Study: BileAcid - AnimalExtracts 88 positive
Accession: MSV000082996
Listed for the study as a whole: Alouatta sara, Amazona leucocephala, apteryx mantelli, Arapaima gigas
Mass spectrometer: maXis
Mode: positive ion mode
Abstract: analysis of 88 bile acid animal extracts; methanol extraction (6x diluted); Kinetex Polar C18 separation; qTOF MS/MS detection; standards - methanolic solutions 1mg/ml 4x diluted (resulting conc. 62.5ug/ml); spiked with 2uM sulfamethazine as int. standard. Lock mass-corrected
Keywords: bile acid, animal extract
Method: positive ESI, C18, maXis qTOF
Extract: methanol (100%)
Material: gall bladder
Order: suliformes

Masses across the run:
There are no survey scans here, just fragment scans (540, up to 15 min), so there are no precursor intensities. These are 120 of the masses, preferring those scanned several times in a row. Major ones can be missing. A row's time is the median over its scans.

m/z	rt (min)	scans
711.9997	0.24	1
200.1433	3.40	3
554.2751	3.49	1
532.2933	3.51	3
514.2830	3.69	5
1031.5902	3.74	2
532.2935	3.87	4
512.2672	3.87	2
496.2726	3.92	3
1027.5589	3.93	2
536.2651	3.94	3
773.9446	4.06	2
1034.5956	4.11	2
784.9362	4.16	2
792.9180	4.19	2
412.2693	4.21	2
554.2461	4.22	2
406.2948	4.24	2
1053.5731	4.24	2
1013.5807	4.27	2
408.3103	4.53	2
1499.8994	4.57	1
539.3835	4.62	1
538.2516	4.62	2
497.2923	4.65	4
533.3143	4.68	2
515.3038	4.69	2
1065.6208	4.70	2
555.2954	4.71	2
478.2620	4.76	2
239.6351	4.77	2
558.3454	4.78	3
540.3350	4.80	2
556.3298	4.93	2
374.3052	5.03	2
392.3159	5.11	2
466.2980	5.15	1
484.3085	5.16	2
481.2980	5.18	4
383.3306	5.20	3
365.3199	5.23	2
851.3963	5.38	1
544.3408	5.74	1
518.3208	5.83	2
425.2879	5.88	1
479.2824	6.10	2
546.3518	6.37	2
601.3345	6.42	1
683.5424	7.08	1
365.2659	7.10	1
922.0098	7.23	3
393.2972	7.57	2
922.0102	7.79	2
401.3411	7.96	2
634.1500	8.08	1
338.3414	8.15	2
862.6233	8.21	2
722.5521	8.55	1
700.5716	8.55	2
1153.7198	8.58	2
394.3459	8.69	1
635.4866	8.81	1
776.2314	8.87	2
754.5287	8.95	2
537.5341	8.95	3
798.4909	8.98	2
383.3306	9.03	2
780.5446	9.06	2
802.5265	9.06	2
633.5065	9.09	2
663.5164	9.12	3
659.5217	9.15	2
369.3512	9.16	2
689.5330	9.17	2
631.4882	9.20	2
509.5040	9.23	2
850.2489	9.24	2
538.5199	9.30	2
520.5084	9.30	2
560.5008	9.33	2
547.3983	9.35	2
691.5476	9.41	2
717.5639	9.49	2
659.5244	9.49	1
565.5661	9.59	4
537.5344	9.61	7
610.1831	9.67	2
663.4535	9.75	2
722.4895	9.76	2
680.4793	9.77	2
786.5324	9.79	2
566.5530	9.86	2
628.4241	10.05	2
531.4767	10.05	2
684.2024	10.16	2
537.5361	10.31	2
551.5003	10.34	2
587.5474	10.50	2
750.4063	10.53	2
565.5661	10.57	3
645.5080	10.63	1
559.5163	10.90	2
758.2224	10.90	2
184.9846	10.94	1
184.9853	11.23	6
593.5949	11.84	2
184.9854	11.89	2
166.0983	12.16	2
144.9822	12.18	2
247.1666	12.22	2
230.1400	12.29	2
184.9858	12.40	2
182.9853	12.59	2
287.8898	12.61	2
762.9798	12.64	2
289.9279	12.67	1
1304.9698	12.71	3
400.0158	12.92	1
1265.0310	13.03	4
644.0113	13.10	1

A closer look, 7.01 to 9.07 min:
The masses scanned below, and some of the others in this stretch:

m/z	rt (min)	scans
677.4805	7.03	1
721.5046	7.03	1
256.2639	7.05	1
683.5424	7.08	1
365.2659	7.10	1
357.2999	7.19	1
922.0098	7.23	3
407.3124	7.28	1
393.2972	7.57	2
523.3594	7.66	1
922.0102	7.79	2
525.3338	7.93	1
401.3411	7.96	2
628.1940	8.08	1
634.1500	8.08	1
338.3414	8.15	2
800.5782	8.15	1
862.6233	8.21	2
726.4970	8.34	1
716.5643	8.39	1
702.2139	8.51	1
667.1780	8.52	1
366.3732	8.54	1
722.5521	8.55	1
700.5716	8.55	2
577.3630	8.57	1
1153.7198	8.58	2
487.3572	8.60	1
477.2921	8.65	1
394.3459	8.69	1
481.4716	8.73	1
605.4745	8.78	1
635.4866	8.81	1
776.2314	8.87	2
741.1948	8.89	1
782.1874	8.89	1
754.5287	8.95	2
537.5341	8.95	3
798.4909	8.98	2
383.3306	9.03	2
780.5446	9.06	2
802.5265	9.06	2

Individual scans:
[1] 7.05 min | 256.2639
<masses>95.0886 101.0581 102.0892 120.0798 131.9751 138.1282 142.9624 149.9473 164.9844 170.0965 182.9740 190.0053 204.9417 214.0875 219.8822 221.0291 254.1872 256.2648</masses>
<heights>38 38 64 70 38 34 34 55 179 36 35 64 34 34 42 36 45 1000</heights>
No confident formula. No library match.

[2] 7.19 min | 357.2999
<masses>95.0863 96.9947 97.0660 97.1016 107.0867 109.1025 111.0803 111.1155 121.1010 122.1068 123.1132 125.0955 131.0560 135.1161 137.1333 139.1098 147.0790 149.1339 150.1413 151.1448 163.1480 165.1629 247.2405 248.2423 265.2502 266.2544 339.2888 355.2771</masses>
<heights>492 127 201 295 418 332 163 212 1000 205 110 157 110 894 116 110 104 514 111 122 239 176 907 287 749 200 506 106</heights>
Mass differences fit H2O to 339.2888. Small ions: 135.1161 C10H15+, 121.1010 C9H13+, 111.0803 C7H11O+, 97.1016 C7H13+. No confident formula. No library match.

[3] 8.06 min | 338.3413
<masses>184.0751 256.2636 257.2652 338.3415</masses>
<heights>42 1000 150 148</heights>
Tentatively N-cyclohexylhexadecanamide, CCCCCCCCCCCCCCCC(=O)NC1CCCCC1 or a related isomer (C22H43NO, [M+H]+). Confidence 0.59.
Assigned peaks: 338.3415 = C22H44NO+ (precursor); 256.2636 = C16H34NO+

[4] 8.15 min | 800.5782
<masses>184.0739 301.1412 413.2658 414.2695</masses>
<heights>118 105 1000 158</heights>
Likely formula C44H82NO9P ([M+H]+, ion C44H83NO9P+). Confidence 0.89. Class: Glycerophospholipids.
Assigned peaks: 413.2658 = C19H42O7P+; 301.1412 = C11H26O7P+; 184.0739 = C5H15NO4P+

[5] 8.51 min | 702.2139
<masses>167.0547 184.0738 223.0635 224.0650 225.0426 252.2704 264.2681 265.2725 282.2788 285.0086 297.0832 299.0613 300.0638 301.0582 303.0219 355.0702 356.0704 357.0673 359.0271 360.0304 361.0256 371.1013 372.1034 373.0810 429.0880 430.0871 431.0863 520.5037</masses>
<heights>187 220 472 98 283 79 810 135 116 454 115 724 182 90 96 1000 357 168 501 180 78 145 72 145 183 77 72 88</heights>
Likely siloxane background ion. Confidence 0.95.

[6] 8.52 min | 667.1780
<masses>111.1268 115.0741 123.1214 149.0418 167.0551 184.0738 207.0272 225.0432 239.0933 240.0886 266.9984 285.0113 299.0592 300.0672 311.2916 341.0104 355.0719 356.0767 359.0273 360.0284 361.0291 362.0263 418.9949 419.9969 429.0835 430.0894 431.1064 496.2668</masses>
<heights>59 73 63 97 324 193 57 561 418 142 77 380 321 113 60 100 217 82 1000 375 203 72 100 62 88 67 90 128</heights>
Likely siloxane background ion. Confidence 0.95.

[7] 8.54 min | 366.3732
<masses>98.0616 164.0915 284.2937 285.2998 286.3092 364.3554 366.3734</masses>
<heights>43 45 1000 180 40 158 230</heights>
Tentatively N-cyclohexyloctadecanamide, CCCCCCCCCCCCCCCCCC(=O)NC1CCCCC1 or a related isomer (C24H47NO, [M+H]+). Confidence 0.64.
Assigned peaks: 366.3734 = C24H48NO+ (precursor); 286.3092 = C18H40NO+; 284.2937 = C18H38NO+

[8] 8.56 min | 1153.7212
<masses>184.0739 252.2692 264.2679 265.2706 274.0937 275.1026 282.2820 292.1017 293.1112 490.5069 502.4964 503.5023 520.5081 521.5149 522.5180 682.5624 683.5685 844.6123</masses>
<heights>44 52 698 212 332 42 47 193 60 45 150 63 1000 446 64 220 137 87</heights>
The ion is C57H105N2O21+. Confidence 0.99. Class: Sphingolipids.
Assigned peaks: 844.6123 = C46H86NO12+; 682.5624 = C40H76NO7+; 502.4964 = C34H64NO+; 292.1017 = C11H18NO8+; 275.1026 = C14H15N2O4+; 274.0937 = C14H14N2O4+•; 264.2679 = C18H34N+; 252.2692 = C17H34N+

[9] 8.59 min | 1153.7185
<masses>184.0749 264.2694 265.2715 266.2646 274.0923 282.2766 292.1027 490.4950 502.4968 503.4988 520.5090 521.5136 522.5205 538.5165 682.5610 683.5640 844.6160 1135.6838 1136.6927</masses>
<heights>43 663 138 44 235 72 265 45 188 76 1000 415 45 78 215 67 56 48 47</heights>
The ion is C57H105N2O21+. Confidence 0.99. Class: Sphingolipids.
Assigned peaks: 1136.6927 = C57H102NO21+; 844.6160 = C46H86NO12+; 682.5610 = C40H76NO7+; 502.4968 = C34H64NO+; 292.1027 = C11H18NO8+; 274.0923 = C11H16NO7+; 264.2694 = C18H34N+; 184.0749 = C12H10NO+

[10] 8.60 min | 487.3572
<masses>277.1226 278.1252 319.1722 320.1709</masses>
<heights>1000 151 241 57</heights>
Formula candidates: C34H47O2+ 0.30. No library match.

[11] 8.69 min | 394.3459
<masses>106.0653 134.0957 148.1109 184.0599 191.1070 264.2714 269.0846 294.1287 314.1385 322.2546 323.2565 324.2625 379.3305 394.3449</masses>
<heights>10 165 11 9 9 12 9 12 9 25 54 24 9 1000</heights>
[M+H]+ of C28H43N; best candidate, uncertain: DODPA, CC(C)(C)CC(C)(C)c1ccc(Nc2ccc(C(C)(C)CC(C)(C)C)cc2)cc1. Confidence 0.53. Class: Benzene and substituted derivatives. A better scan would help confirm this.
Assigned peaks: 394.3449 = C28H44N+ (precursor); 134.0957 = C9H12N+; 106.0653 = C7H8N+
Ranked candidates for C28H43N [M+H]+: DODPA, CC(C)(C)CC(C)(C)c1ccc(Nc2ccc(C(C)(C)CC(C)(C)C)cc2)cc1, p=0.53; CCC(C)(C)C(C)(C)c1ccc(Nc2ccc(C(C)(C)C(C)(C)CC)cc2)cc1, p=0.04; CCCCCC(C)(C)c1ccc(Nc2ccc(C(C)(C)CCCCC)cc2)cc1, p=0.03; not listed, p=0.40

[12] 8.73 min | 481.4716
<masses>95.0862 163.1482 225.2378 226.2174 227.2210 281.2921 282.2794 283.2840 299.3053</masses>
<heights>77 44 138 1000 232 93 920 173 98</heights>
Likely formula C30H60N2O2 ([M+H]+, ion C30H61N2O2+).

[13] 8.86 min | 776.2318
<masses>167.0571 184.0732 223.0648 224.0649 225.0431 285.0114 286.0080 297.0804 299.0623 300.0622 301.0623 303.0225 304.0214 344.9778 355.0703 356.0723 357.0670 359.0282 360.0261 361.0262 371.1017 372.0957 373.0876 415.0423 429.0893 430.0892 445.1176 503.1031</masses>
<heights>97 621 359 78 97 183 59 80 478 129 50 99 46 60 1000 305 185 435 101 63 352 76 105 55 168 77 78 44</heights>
Likely siloxane background ion. Confidence 0.95.

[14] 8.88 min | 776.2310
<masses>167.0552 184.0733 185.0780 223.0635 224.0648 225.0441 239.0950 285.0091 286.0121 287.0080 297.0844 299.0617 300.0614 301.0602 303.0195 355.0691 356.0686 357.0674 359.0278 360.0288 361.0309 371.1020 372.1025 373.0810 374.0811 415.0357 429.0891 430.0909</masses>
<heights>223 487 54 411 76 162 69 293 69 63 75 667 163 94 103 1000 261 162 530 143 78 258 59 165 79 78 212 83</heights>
Likely siloxane background ion. Confidence 0.95.

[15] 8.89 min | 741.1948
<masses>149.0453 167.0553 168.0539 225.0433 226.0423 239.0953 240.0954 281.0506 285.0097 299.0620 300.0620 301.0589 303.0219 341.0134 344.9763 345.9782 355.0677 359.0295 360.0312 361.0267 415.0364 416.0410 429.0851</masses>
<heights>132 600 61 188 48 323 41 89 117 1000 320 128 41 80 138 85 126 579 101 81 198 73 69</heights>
Likely siloxane background ion. Confidence 0.95.

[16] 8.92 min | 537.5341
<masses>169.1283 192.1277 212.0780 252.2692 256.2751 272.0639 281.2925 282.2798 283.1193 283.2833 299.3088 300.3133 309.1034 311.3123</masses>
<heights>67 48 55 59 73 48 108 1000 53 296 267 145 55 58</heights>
Tentatively N-[2-(hexadecanoylamino)ethyl]hexadecanamide, CCCCCCCCCCCCCCCC(=O)NCCNC(=O)CCCCCCCCCCCCCCC or a related isomer (C34H68N2O2, [M+H]+). A better scan would help confirm this. Confidence 0.69.
Assigned peaks: 282.2798 = C18H36NO+; 252.2692 = C17H34N+

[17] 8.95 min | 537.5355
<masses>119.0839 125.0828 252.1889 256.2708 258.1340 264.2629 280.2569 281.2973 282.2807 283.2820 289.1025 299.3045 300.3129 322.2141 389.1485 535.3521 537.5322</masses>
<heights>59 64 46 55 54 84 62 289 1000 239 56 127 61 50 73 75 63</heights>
The ion is C34H69N2O2+. A better scan would help confirm this.

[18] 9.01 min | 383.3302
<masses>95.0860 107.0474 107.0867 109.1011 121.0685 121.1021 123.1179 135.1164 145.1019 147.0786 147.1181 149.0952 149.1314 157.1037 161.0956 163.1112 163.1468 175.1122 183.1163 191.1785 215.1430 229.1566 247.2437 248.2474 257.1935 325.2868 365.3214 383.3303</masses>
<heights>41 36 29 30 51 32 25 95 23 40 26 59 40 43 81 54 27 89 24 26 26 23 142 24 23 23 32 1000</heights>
The ion is C27H43O+. A better scan would help confirm this. Confidence 0.95.
Assigned peaks: 383.3303 = C27H43O+ (precursor); 365.3214 = C27H41+; 215.1430 = C15H19O+; 191.1785 = C14H23+; 183.1163 = C14H15+; 175.1122 = C12H15O+; 163.1112 = C11H15O+; 161.0956 = C11H13O+; 149.1314 = C11H17+; 149.0952 = C10H13O+; 145.1019 = C11H13+; 135.1164 = C10H15+; 121.1021 = C9H13+; 109.1011 = C8H13+; 95.0860 = C7H11+
Ranked candidates for C27H42O [M+H]+: CC(C)CCCC(C)C1CCC2C3=CC=C4CC(=O)CCC4(C)C3CCC21C, p=0.30; 7-dehydrodesmosterol, CC(C)=CCCC(C)C1CCC2C3=CC=C4CC(O)CCC4(C)C3CCC21C, p=0.10; 3,5-cholestadien-7-one, CC(C)CCCC(C)C1CCC2C3C(=O)C=C4C=CCCC4(C)C3CCC12C, p=0.03; not listed, p=0.57

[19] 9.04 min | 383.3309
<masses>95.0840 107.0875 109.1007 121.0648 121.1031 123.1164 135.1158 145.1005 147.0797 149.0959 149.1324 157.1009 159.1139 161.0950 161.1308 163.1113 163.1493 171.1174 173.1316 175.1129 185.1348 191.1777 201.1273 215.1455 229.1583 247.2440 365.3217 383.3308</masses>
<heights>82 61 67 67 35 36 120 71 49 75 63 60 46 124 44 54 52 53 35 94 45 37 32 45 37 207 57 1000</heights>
The ion is C27H43O+. A better scan would help confirm this.

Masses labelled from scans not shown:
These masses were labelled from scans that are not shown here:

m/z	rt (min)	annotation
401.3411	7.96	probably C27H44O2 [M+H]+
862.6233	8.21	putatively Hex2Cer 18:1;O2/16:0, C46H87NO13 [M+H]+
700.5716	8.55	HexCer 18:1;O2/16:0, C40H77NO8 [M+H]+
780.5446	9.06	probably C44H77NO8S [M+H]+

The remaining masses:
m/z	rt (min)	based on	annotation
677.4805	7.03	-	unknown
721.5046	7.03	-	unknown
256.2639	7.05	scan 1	unknown
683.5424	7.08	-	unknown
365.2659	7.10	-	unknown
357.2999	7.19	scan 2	unknown
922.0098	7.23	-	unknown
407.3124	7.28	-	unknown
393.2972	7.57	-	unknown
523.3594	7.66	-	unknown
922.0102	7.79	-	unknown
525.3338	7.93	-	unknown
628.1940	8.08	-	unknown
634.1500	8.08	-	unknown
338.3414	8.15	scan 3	tentatively N-cyclohexylhexadecanamide or an isomer, C22H43NO [M+H]+, usually a lab contaminant
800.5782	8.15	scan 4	probably C44H82NO9P [M+H]+
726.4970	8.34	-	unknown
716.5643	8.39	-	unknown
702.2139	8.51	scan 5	probably a siloxane background ion
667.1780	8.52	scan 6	probably a siloxane background ion
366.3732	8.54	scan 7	tentatively N-cyclohexyloctadecanamide or an isomer, C24H47NO [M+H]+, usually a lab contaminant
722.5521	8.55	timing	probably [M+Na]+ of the molecule that gives 700.5716 (HexCer 18:1;O2/16:0)
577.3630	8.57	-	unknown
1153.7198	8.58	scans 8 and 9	C57H105N2O21+
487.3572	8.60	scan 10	unknown
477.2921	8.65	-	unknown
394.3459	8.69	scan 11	tentatively DODPA, C28H43N [M+H]+, usually a lab contaminant
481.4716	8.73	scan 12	probably C30H60N2O2 [M+H]+
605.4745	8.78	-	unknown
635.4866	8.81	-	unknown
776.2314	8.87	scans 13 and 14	probably a siloxane background ion
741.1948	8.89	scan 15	probably a siloxane background ion
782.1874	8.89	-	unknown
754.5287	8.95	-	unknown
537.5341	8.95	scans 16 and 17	tentatively N-[2-(hexadecanoylamino)ethyl]hexadecanamide or an isomer, C34H68N2O2 [M+H]+, usually a lab contaminant
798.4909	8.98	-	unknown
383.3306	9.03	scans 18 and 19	probably C27H43O+
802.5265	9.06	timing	probably [M+Na]+ of the molecule that gives 780.5446 (C44H77NO8S)

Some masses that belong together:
- At 8.55 min, 2 masses probably come from one molecule, HexCer 18:1;O2/16:0 (C40H77NO8): 700.5716 [M+H]+ and 722.5521 [M+Na]+.
- At 9.06 min, 2 masses probably come from one molecule, C44H77NO8S: 780.5446 [M+H]+ and 802.5265 [M+Na]+.